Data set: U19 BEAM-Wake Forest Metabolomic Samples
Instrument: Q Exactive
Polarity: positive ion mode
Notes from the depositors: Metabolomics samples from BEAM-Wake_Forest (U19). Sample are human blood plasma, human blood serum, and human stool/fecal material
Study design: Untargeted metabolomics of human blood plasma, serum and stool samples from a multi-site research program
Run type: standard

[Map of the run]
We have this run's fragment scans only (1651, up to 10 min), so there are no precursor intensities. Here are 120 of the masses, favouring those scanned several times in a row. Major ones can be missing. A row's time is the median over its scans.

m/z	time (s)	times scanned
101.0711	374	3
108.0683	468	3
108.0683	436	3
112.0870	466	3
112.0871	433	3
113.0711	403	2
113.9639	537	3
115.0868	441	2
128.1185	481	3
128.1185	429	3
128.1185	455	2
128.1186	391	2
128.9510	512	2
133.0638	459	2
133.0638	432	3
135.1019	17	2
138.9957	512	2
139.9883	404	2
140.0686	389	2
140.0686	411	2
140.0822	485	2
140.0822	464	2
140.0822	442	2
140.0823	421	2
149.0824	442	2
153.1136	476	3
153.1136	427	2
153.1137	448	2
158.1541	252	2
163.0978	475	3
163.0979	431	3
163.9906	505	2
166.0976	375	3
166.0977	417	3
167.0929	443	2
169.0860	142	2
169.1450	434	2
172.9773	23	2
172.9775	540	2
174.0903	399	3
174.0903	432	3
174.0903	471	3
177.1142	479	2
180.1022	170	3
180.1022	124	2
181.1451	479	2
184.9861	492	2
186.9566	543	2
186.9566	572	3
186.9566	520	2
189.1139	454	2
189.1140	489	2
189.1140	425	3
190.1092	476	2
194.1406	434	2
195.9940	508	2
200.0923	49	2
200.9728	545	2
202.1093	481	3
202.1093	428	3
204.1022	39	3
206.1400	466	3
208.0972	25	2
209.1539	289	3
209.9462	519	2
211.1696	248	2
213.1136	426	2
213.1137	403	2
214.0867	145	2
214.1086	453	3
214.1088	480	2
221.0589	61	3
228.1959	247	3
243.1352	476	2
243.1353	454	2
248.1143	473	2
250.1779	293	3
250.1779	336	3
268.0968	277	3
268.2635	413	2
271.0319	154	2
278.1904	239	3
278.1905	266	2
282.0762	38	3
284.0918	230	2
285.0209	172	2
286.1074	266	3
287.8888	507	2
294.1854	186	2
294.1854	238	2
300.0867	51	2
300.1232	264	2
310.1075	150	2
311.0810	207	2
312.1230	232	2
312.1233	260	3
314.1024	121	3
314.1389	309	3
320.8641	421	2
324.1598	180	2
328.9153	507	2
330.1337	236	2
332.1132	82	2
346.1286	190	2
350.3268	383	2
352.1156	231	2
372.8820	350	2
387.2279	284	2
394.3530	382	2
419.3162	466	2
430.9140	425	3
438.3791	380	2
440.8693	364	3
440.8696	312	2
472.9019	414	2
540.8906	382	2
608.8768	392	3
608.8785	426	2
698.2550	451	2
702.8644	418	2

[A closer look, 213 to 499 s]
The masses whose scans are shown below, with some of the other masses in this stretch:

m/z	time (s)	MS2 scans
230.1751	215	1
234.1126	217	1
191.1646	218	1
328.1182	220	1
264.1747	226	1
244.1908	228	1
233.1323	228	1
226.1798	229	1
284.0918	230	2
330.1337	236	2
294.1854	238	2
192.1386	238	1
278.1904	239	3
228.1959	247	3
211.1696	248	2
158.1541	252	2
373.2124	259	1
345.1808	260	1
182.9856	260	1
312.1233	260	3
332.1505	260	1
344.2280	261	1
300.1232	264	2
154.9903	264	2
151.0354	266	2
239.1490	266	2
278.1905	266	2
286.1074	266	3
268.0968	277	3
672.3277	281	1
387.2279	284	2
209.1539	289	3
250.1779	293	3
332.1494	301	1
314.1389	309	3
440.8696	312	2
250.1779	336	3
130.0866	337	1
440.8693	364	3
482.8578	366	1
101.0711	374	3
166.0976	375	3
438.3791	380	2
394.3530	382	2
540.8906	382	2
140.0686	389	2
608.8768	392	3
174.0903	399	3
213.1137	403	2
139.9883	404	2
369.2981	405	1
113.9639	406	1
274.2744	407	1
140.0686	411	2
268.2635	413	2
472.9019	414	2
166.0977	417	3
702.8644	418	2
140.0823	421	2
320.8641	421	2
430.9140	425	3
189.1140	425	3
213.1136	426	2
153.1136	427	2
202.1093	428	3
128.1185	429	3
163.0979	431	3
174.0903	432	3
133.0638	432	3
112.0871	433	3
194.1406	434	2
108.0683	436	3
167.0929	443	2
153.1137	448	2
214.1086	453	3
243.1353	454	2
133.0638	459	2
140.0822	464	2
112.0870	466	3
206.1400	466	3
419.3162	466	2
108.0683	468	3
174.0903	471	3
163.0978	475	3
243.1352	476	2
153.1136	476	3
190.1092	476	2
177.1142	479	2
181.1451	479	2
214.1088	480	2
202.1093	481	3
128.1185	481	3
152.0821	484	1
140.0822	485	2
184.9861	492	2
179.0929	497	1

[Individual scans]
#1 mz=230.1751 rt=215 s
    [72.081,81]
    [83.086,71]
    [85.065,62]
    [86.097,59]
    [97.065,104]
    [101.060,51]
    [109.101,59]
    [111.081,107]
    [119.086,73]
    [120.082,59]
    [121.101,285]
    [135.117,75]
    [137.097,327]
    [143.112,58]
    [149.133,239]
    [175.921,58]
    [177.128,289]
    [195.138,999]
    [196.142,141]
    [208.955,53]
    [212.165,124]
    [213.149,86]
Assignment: C12H24NO3+; most likely C12H20O3 as [M+NH4]+. No structure assigned.
Peaks: m/z 213.149 C12H21O3+ | m/z 212.165 C12H22NO2+ | m/z 195.138 C12H19O2+ | m/z 177.128 C12H17O+ | m/z 149.133 C11H17+ | m/z 137.097 C9H13O+ | m/z 135.117 C10H15+ | m/z 121.101 C9H13+ | m/z 119.086 C9H11+ | m/z 111.081 C7H11O+ | m/z 109.101 C8H13+ | m/z 101.060 C5H9O2+ | m/z 97.065 C6H9O+ | m/z 85.065 C5H9O+ | m/z 83.086 C6H11+

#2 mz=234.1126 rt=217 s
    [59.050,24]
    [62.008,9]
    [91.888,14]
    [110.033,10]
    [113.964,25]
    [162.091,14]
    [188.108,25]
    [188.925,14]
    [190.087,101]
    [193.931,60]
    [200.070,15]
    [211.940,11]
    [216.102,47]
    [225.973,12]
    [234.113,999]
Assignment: C13H16NO3+; most likely C13H15NO3 as [M+H]+. No structure assigned.
Peaks: m/z 234.113 C13H16NO3+ (precursor) | m/z 216.102 C13H14NO2+ | m/z 200.070 C12H10NO2+ | m/z 190.087 C11H12NO2+ | m/z 188.108 C12H14NO+ | m/z 162.091 C10H12NO+ | m/z 59.050 C3H7O+

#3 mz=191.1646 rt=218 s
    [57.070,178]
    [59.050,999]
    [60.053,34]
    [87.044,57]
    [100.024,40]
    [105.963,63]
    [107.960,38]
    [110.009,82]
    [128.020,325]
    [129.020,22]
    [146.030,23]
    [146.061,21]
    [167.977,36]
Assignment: C10H23O3+; most likely C10H22O3 as [M+H]+. No structure assigned.
Peaks: m/z 87.044 C4H7O2+ | m/z 59.050 C3H7O+ | m/z 57.070 C4H9+
Structure candidates for C10H22O3 [M+H]+, most likely first: 1-(1-butoxypropan-2-yloxy)propan-2-ol, CCCCOCC(C)OCC(C)O 0.27 | 2-(2-butoxypropoxy)propan-1-ol, CCCCOC(C)COC(C)CO 0.05 | 3-(3-butoxypropoxy)propan-1-ol, CCCCOCCCOCCCO (in silico) 0.03 | 1-(2-butoxypropoxy)propan-2-ol, CCCCOC(C)COCC(C)O 0.03 | none of these 0.62

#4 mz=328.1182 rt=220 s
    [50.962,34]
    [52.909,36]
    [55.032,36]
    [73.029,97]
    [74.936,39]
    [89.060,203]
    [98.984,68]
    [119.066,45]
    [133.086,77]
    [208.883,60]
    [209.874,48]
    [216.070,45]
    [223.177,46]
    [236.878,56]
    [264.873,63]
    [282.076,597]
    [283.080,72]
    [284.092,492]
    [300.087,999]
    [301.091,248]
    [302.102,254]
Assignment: C18H18NO5+; most likely C18H17NO5 as [M+H]+. No structure assigned. A better scan would help confirm this.
Peaks: m/z 302.102 C16H16NO5+ | m/z 300.087 C16H14NO5+ | m/z 284.092 C16H14NO4+ | m/z 282.076 C16H12NO4+ | m/z 73.029 C3H5O2+

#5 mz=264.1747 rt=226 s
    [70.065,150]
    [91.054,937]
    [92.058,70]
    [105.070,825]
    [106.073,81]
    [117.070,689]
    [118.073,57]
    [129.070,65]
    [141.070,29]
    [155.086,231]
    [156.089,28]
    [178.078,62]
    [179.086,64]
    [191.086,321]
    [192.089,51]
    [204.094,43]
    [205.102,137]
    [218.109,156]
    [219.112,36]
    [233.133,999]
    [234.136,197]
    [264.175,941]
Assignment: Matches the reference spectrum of Nortriptyline. Formula C19H21N, ion [M+H]+, structure CNCCC=C1c2ccccc2CCc2ccccc21.
Peaks: m/z 264.175 C19H22N+ (precursor) | m/z 233.133 C18H17+ | m/z 218.109 C17H14+• | m/z 205.102 C16H13+ from *C=C1c2ccccc2CCc2ccccc21 | m/z 191.086 C15H11+ | m/z 179.086 C14H11+ | m/z 155.086 C12H11+ | m/z 141.070 C11H9+ | m/z 129.070 C10H9+ | m/z 117.070 C9H9+ | m/z 105.070 C8H9+ | m/z 91.054 C7H7+ benzyl/tropylium | m/z 70.065 C4H8N+

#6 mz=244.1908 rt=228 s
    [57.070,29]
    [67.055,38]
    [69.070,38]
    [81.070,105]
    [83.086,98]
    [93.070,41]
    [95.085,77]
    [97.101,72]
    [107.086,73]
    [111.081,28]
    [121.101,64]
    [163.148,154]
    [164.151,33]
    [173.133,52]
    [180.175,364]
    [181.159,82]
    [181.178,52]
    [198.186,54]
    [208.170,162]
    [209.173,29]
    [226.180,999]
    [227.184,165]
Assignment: C13H26NO3+; most likely C13H25NO3 as [M+H]+. No structure assigned.
Peaks: m/z 226.180 C13H24NO2+ | m/z 208.170 C13H22NO+ | m/z 198.186 C12H24NO+ | m/z 181.159 C12H21O+ | m/z 180.175 C12H22N+ | m/z 173.133 C13H17+ | m/z 163.148 C12H19+ | m/z 121.101 C9H13+ | m/z 107.086 C8H11+ | m/z 97.101 C7H13+ | m/z 95.085 C7H11+ | m/z 93.070 C7H9+ | m/z 83.086 C6H11+ | m/z 81.070 C6H9+
Structure candidates for C13H25NO3 [M+H]+, most likely first: 13-amino-13-oxotridecanoic acid, NC(=O)CCCCCCCCCCCC(=O)O (in silico) 0.21 | none of these 0.79

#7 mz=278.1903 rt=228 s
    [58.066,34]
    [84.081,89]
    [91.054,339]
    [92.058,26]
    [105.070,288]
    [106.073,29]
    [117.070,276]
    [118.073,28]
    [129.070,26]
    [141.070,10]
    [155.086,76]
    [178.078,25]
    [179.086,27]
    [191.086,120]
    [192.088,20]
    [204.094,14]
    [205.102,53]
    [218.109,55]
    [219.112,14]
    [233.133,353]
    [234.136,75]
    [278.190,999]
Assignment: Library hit: Amitriptyline; C20H23N; [M+H]+; c1ccc2c(c1)CCc1ccccc1C2=CCCN(C)C. No standard was run, so an isomer is possible.
Peaks: m/z 278.190 C20H24N+ (precursor) | m/z 233.133 C18H17+ | m/z 218.109 C17H14+• | m/z 205.102 C16H13+ from *C=C1c2ccccc2CCc2ccccc21 | m/z 191.086 C15H11+ | m/z 179.086 C14H11+ | m/z 155.086 C12H11+ | m/z 141.070 C11H9+ | m/z 129.070 C10H9+ | m/z 117.070 C9H9+ | m/z 105.070 C8H9+ | m/z 91.054 C7H7+ benzyl/tropylium | m/z 84.081 C5H10N+ | m/z 58.066 C3H8N+ dimethyliminium

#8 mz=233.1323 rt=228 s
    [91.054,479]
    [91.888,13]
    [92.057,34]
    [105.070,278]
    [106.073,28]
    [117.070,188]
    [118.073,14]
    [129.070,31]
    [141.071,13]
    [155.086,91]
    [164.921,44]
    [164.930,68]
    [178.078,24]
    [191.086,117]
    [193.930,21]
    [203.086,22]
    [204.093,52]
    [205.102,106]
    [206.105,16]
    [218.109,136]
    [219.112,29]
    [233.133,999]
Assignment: Ion formula C18H17+; adduct and structure open.
Peaks: m/z 233.133 C18H17+ (precursor) | m/z 218.109 C17H14+• | m/z 205.102 C16H13+ | m/z 204.093 C16H12+• | m/z 203.086 C16H11+ | m/z 191.086 C15H11+ | m/z 155.086 C12H11+ | m/z 129.070 C10H9+ | m/z 117.070 C9H9+ | m/z 105.070 C8H9+ | m/z 91.054 C7H7+

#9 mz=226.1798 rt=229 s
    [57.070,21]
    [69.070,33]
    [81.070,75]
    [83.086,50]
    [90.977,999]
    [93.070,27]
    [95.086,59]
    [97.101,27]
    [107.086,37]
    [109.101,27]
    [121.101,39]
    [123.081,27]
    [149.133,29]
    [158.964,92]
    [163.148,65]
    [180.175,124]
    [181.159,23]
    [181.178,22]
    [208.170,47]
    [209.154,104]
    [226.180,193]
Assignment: Best ion formula, uncertain: C13H24NO2+. Much of the strong signal is not assigned to this ion.

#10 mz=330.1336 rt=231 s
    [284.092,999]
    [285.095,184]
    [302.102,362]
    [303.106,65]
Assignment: C18H20NO5+; most likely C18H19NO5 as [M+H]+. No structure assigned.
Peaks: m/z 302.102 C16H16NO5+ | m/z 284.092 C16H14NO4+

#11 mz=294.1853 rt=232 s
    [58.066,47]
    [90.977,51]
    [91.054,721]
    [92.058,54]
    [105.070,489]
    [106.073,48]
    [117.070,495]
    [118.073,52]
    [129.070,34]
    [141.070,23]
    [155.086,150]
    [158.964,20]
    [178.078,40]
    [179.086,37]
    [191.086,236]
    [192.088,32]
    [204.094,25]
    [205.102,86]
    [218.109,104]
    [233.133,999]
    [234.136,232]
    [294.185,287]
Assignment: Ion formula C20H24NO+; adduct and structure open.
Peaks: m/z 294.185 C20H24NO+ (precursor) | m/z 233.133 C18H17+ | m/z 218.109 C17H14+• | m/z 205.102 C16H13+ | m/z 191.086 C15H11+ | m/z 155.086 C12H11+ | m/z 117.070 C9H9+ | m/z 105.070 C8H9+ | m/z 91.054 C7H7+ | m/z 58.066 C3H8N+

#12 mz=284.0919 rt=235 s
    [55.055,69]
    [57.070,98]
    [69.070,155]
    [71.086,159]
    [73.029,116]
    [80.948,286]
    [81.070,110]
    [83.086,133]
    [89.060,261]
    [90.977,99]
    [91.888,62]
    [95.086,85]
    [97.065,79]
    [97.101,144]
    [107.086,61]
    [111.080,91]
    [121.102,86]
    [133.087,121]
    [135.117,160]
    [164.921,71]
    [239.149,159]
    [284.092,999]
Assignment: Best ion formula, uncertain: C16H14NO4+. This spectrum alone may not be enough to confirm it.

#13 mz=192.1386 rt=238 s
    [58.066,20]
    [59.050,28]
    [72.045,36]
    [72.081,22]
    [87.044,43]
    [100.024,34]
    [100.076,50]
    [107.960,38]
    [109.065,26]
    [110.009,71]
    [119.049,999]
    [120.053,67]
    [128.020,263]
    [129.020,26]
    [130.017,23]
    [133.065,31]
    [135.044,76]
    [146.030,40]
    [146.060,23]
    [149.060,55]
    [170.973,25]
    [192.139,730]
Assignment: Ion formula C12H18NO+; adduct and structure open.
Peaks: m/z 192.139 C12H18NO+ (precursor) | m/z 119.049 C8H7O+ | m/z 100.076 C5H10NO+

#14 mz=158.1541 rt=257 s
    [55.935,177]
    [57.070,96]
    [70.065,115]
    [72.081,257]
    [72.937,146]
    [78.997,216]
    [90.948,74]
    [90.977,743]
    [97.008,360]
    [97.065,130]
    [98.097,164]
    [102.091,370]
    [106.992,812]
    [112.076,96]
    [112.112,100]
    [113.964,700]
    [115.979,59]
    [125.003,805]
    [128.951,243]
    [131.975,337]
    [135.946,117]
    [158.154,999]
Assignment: Best ion formula, uncertain: C9H20NO+. Much of the strong signal is not assigned to this ion.

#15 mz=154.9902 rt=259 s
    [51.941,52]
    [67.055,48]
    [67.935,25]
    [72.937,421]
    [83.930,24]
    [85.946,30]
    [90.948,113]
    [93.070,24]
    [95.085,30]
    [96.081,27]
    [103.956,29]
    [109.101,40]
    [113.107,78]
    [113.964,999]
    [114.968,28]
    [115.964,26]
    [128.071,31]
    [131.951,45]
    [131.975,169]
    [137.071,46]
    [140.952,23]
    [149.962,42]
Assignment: Likely inorganic or metal-containing ion.

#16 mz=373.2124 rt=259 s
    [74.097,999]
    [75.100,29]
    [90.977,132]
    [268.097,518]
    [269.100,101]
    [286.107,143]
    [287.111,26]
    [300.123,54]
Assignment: Ranked ion formulas (unconfirmed): C21H29N2O4+, score 0.56. Top candidate: [M+H]+ of C21H28N2O4. Under C21H29N2O4+: assigned ions: 300.123 C17H18NO4+, 286.107 C16H16NO4+, 74.097 C4H12N+.

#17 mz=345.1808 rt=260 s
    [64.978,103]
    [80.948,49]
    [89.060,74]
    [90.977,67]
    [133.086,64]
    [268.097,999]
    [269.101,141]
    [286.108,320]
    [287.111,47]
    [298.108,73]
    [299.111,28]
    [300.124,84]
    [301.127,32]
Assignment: Best ion formula, uncertain: C19H25N2O4+. This spectrum alone may not be enough to confirm it.
Peaks: m/z 300.124 C17H18NO4+ | m/z 286.108 C16H16NO4+ | m/z 268.097 C16H14NO3+

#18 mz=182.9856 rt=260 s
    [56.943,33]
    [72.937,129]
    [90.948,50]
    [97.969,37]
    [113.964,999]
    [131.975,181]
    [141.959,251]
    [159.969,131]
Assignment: Likely inorganic or metal-containing ion.

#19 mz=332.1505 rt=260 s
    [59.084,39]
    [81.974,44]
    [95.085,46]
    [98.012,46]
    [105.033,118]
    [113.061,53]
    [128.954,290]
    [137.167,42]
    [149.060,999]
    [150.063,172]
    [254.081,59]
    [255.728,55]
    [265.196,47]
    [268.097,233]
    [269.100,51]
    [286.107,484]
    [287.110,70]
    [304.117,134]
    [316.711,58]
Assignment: Best ion formula, uncertain: C18H22NO5+. A better scan would help confirm this.
Peaks: m/z 304.117 C16H18NO5+ | m/z 286.107 C16H16NO4+ | m/z 268.097 C16H14NO3+ | m/z 254.081 C15H12NO3+ | m/z 149.060 C9H9O2+ | m/z 113.061 C6H9O2+ | m/z 105.033 C7H5O+ | m/z 95.085 C7H11+

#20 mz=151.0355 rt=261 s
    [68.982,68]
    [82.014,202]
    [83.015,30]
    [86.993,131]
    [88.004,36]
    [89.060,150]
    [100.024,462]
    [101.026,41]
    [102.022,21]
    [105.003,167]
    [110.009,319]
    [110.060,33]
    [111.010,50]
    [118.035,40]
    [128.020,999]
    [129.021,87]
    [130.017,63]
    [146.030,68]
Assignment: Likely magnesium adduct ion: MgC5H7N2O2+.

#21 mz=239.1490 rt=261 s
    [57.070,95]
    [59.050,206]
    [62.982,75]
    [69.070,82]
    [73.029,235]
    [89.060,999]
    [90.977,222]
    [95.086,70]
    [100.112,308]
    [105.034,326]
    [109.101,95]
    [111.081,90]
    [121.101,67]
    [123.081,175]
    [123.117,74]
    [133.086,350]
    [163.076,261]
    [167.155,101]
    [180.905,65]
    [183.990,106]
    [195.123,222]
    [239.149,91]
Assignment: [M+H]+ of C10H22O6, probably pentaethylene glycol, OCCOCCOCCOCCOCCO.
Peaks: m/z 239.149 C10H23O6+ (precursor) | m/z 195.123 C8H19O5+ | m/z 133.086 C6H13O3+ from *CCOCCOCCO | m/z 123.117 C9H15+ | m/z 123.081 C8H11O+ | m/z 121.101 C9H13+ | m/z 111.081 C7H11O+ | m/z 109.101 C8H13+ | m/z 105.034 C7H5O+ | m/z 95.086 C7H11+ | m/z 89.060 C4H9O2+ from *CCOCCO | m/z 73.029 C3H5O2+ | m/z 69.070 C5H9+ | m/z 59.050 C3H7O+ | m/z 57.070 C4H9+
Structure candidates for C10H22O6 [M+H]+, most likely first: pentaethylene glycol, OCCOCCOCCOCCOCCO 0.83 | none of these 0.17

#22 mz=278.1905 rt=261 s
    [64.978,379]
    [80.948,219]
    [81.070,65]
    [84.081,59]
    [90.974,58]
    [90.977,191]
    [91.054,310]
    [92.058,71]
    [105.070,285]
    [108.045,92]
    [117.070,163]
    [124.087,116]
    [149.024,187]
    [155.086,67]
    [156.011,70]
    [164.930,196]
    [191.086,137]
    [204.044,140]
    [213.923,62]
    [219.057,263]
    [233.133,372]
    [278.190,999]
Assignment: Ion formula C20H24N+; adduct and structure open.

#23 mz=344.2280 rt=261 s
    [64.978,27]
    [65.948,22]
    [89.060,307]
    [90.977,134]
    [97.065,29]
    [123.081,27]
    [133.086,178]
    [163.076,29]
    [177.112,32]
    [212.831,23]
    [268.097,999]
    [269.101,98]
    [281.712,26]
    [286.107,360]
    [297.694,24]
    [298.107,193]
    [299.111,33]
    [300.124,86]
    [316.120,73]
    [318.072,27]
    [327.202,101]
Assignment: Ion formula C14H34NO8+; adduct and structure open. Much of the strong signal is not assigned to this ion.

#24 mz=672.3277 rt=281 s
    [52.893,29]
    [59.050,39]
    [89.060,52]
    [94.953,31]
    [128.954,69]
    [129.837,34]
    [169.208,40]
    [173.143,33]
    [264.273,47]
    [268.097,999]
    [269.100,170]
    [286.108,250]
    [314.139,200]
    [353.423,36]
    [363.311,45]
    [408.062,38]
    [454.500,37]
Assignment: Ranked ion formulas (unconfirmed): C34H52NNaO9P+, score 0.40. Low-mass fragments fit 89.060 C4H9O2+.

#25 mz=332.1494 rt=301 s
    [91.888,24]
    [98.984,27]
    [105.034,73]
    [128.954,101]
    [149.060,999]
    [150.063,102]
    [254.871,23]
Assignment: Ion formula C18H22NO5+; adduct and structure open. A better scan would help confirm this.
Peaks: m/z 149.060 C9H9O2+ | m/z 105.034 C7H5O+

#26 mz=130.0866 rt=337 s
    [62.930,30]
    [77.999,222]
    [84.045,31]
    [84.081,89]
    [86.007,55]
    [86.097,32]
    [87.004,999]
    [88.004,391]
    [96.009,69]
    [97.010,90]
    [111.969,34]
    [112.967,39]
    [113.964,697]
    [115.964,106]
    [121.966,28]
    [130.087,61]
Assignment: Best ion formula, uncertain: C6H12NO2+. Much of the strong signal is not assigned to this ion.

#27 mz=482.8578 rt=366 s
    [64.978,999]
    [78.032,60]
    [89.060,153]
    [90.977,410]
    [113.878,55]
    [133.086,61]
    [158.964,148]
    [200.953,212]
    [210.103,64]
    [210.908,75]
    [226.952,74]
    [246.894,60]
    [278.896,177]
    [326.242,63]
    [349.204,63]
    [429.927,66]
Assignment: Likely inorganic or metal-containing ion.

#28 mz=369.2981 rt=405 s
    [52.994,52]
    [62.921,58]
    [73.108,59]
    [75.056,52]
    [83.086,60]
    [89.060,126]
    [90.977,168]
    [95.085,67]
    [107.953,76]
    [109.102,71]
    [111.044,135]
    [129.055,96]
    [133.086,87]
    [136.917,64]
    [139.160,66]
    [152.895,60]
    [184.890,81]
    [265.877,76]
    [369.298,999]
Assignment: Ion formula C20H42NaO4+; adduct and structure open. This ion alone may not settle the call.

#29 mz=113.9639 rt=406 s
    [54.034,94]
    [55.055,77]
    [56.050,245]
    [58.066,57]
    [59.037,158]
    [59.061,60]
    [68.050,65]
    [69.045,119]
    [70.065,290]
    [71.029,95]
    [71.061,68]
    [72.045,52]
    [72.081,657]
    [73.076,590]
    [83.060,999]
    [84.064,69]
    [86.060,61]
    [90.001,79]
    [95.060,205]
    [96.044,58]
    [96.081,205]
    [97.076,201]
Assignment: Unknown.

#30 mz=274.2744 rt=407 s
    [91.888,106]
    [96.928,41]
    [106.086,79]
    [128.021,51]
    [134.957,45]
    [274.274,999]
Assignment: Ion formula C16H36NO2+; adduct and structure open.

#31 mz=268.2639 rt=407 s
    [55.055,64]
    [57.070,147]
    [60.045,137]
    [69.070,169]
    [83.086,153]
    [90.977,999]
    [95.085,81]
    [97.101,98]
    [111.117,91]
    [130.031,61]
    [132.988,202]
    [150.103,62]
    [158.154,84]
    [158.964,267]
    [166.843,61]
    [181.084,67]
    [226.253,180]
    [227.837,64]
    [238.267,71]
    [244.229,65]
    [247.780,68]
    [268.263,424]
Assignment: Best ion formula, uncertain: C17H34NO+. This spectrum alone may not be enough to confirm it. Much of the strong signal is not assigned to this ion.

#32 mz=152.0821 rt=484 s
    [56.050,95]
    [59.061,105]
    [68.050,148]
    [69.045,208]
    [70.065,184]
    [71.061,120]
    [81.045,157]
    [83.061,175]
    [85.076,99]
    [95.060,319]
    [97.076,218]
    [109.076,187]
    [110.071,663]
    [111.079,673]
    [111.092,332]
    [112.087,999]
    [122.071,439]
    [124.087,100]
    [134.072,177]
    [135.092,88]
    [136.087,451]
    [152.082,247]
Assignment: C7H10N3O+; most likely C7H9N3O as [M+H]+. No structure assigned.
Peaks: m/z 152.082 C7H10N3O+ (precursor) | m/z 134.072 C7H8N3+ | m/z 124.087 C6H10N3+ | m/z 122.071 C6H8N3+ | m/z 110.071 C5H8N3+ | m/z 109.076 C6H9N2+ | m/z 97.076 C5H9N2+ | m/z 95.060 C5H7N2+ | m/z 85.076 C4H9N2+ | m/z 83.061 C4H7N2+ | m/z 81.045 C4H5N2+ | m/z 71.061 C3H7N2+ | m/z 70.065 C4H8N+ | m/z 69.045 C3H5N2+ | m/z 68.050 C4H6N+ | m/z 59.061 C2H7N2+ | m/z 56.050 C3H6N+

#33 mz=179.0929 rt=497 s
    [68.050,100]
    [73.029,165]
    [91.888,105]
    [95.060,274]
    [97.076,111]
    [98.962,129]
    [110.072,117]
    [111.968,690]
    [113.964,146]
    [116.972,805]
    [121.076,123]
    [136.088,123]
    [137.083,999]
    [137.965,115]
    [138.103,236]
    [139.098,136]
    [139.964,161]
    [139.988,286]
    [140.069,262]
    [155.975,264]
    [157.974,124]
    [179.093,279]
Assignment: Ion formula C8H11N4O+; adduct and structure open. A better scan would help confirm this. Much of the strong signal is not assigned to this ion.

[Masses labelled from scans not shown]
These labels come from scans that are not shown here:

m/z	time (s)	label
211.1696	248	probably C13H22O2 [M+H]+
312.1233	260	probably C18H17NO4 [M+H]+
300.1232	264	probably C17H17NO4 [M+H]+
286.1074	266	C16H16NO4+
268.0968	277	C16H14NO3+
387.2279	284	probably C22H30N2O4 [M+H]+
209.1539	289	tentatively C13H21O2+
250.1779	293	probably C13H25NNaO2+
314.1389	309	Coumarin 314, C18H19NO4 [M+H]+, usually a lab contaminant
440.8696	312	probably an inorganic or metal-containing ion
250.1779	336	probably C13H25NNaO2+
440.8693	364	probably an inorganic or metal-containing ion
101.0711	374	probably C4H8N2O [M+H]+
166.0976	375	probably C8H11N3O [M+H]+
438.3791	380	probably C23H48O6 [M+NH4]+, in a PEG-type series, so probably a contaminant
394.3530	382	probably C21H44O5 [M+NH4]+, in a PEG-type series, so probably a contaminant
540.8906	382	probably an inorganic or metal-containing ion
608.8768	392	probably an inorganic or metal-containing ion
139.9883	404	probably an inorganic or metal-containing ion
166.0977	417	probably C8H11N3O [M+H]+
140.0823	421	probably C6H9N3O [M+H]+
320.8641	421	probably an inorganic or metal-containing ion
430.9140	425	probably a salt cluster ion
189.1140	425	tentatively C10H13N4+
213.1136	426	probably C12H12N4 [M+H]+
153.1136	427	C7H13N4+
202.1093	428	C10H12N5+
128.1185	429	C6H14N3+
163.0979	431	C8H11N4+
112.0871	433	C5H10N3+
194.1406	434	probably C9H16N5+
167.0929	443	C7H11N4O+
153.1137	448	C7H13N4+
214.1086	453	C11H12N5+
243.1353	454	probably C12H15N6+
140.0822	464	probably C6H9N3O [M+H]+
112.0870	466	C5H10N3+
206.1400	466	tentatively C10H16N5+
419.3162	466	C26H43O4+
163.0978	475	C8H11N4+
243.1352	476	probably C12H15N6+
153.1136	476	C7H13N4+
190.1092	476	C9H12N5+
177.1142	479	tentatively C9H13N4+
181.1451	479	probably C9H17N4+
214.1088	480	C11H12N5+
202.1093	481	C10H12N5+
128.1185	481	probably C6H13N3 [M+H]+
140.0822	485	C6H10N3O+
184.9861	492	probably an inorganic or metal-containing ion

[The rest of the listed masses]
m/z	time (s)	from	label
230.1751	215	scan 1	probably C12H20O3 [M+NH4]+
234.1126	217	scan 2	probably C13H15NO3 [M+H]+
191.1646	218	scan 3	probably C10H22O3 [M+H]+
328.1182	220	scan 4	probably C18H17NO5 [M+H]+
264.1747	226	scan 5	putatively Nortriptyline, C19H21N [M+H]+
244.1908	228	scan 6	probably C13H25NO3 [M+H]+
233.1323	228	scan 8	C18H17+
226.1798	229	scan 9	tentatively C13H24NO2+ (the spectrum may be mixed)
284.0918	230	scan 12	tentatively C16H14NO4+
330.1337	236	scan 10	probably C18H19NO5 [M+H]+
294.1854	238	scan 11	C20H24NO+
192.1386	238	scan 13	C12H18NO+
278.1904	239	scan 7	putatively Amitriptyline, C20H23N [M+H]+
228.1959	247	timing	probably [M+NH4]+ of the molecule that gives 211.1696 (C13H22O2)
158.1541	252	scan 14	tentatively C9H20NO+ (the spectrum may be mixed)
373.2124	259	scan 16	unknown
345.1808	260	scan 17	tentatively C19H25N2O4+
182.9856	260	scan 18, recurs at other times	probably an inorganic or metal-containing ion (perhaps background, or a peak's tail)
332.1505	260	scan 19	tentatively C18H22NO5+
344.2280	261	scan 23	probably C14H34NO8+ (the spectrum may be mixed)
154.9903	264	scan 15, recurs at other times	probably an inorganic or metal-containing ion (perhaps background, or a peak's tail)
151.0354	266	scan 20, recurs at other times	probably a magnesium adduct ion (perhaps background, or a peak's tail)
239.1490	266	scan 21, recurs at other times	likely pentaethylene glycol, C10H22O6 [M+H]+, usually a lab contaminant (perhaps background, or a peak's tail)
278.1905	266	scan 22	probably C20H24N+
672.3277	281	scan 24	unknown
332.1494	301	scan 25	probably C18H22NO5+
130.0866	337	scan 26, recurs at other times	tentatively C6H12NO2+ (the spectrum may be mixed) (perhaps background, or a peak's tail)
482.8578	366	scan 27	probably an inorganic or metal-containing ion
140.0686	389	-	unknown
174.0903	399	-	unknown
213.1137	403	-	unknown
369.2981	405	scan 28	probably C20H42NaO4+
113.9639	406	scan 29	unknown
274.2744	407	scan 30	probably C16H36NO2+
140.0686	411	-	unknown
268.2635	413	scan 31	tentatively C17H34NO+ (the spectrum may be mixed)
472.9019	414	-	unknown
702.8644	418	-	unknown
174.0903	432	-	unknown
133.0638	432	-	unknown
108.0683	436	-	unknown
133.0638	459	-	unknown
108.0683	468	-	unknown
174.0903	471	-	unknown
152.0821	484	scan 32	probably C7H9N3O [M+H]+
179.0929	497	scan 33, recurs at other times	probably C8H11N4O+ (the spectrum may be mixed) (perhaps background, or a peak's tail)

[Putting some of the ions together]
- At 248 s, 2 masses probably come from one molecule, C13H22O2: 211.1696 [M+H]+ and 228.1959 [M+NH4]+.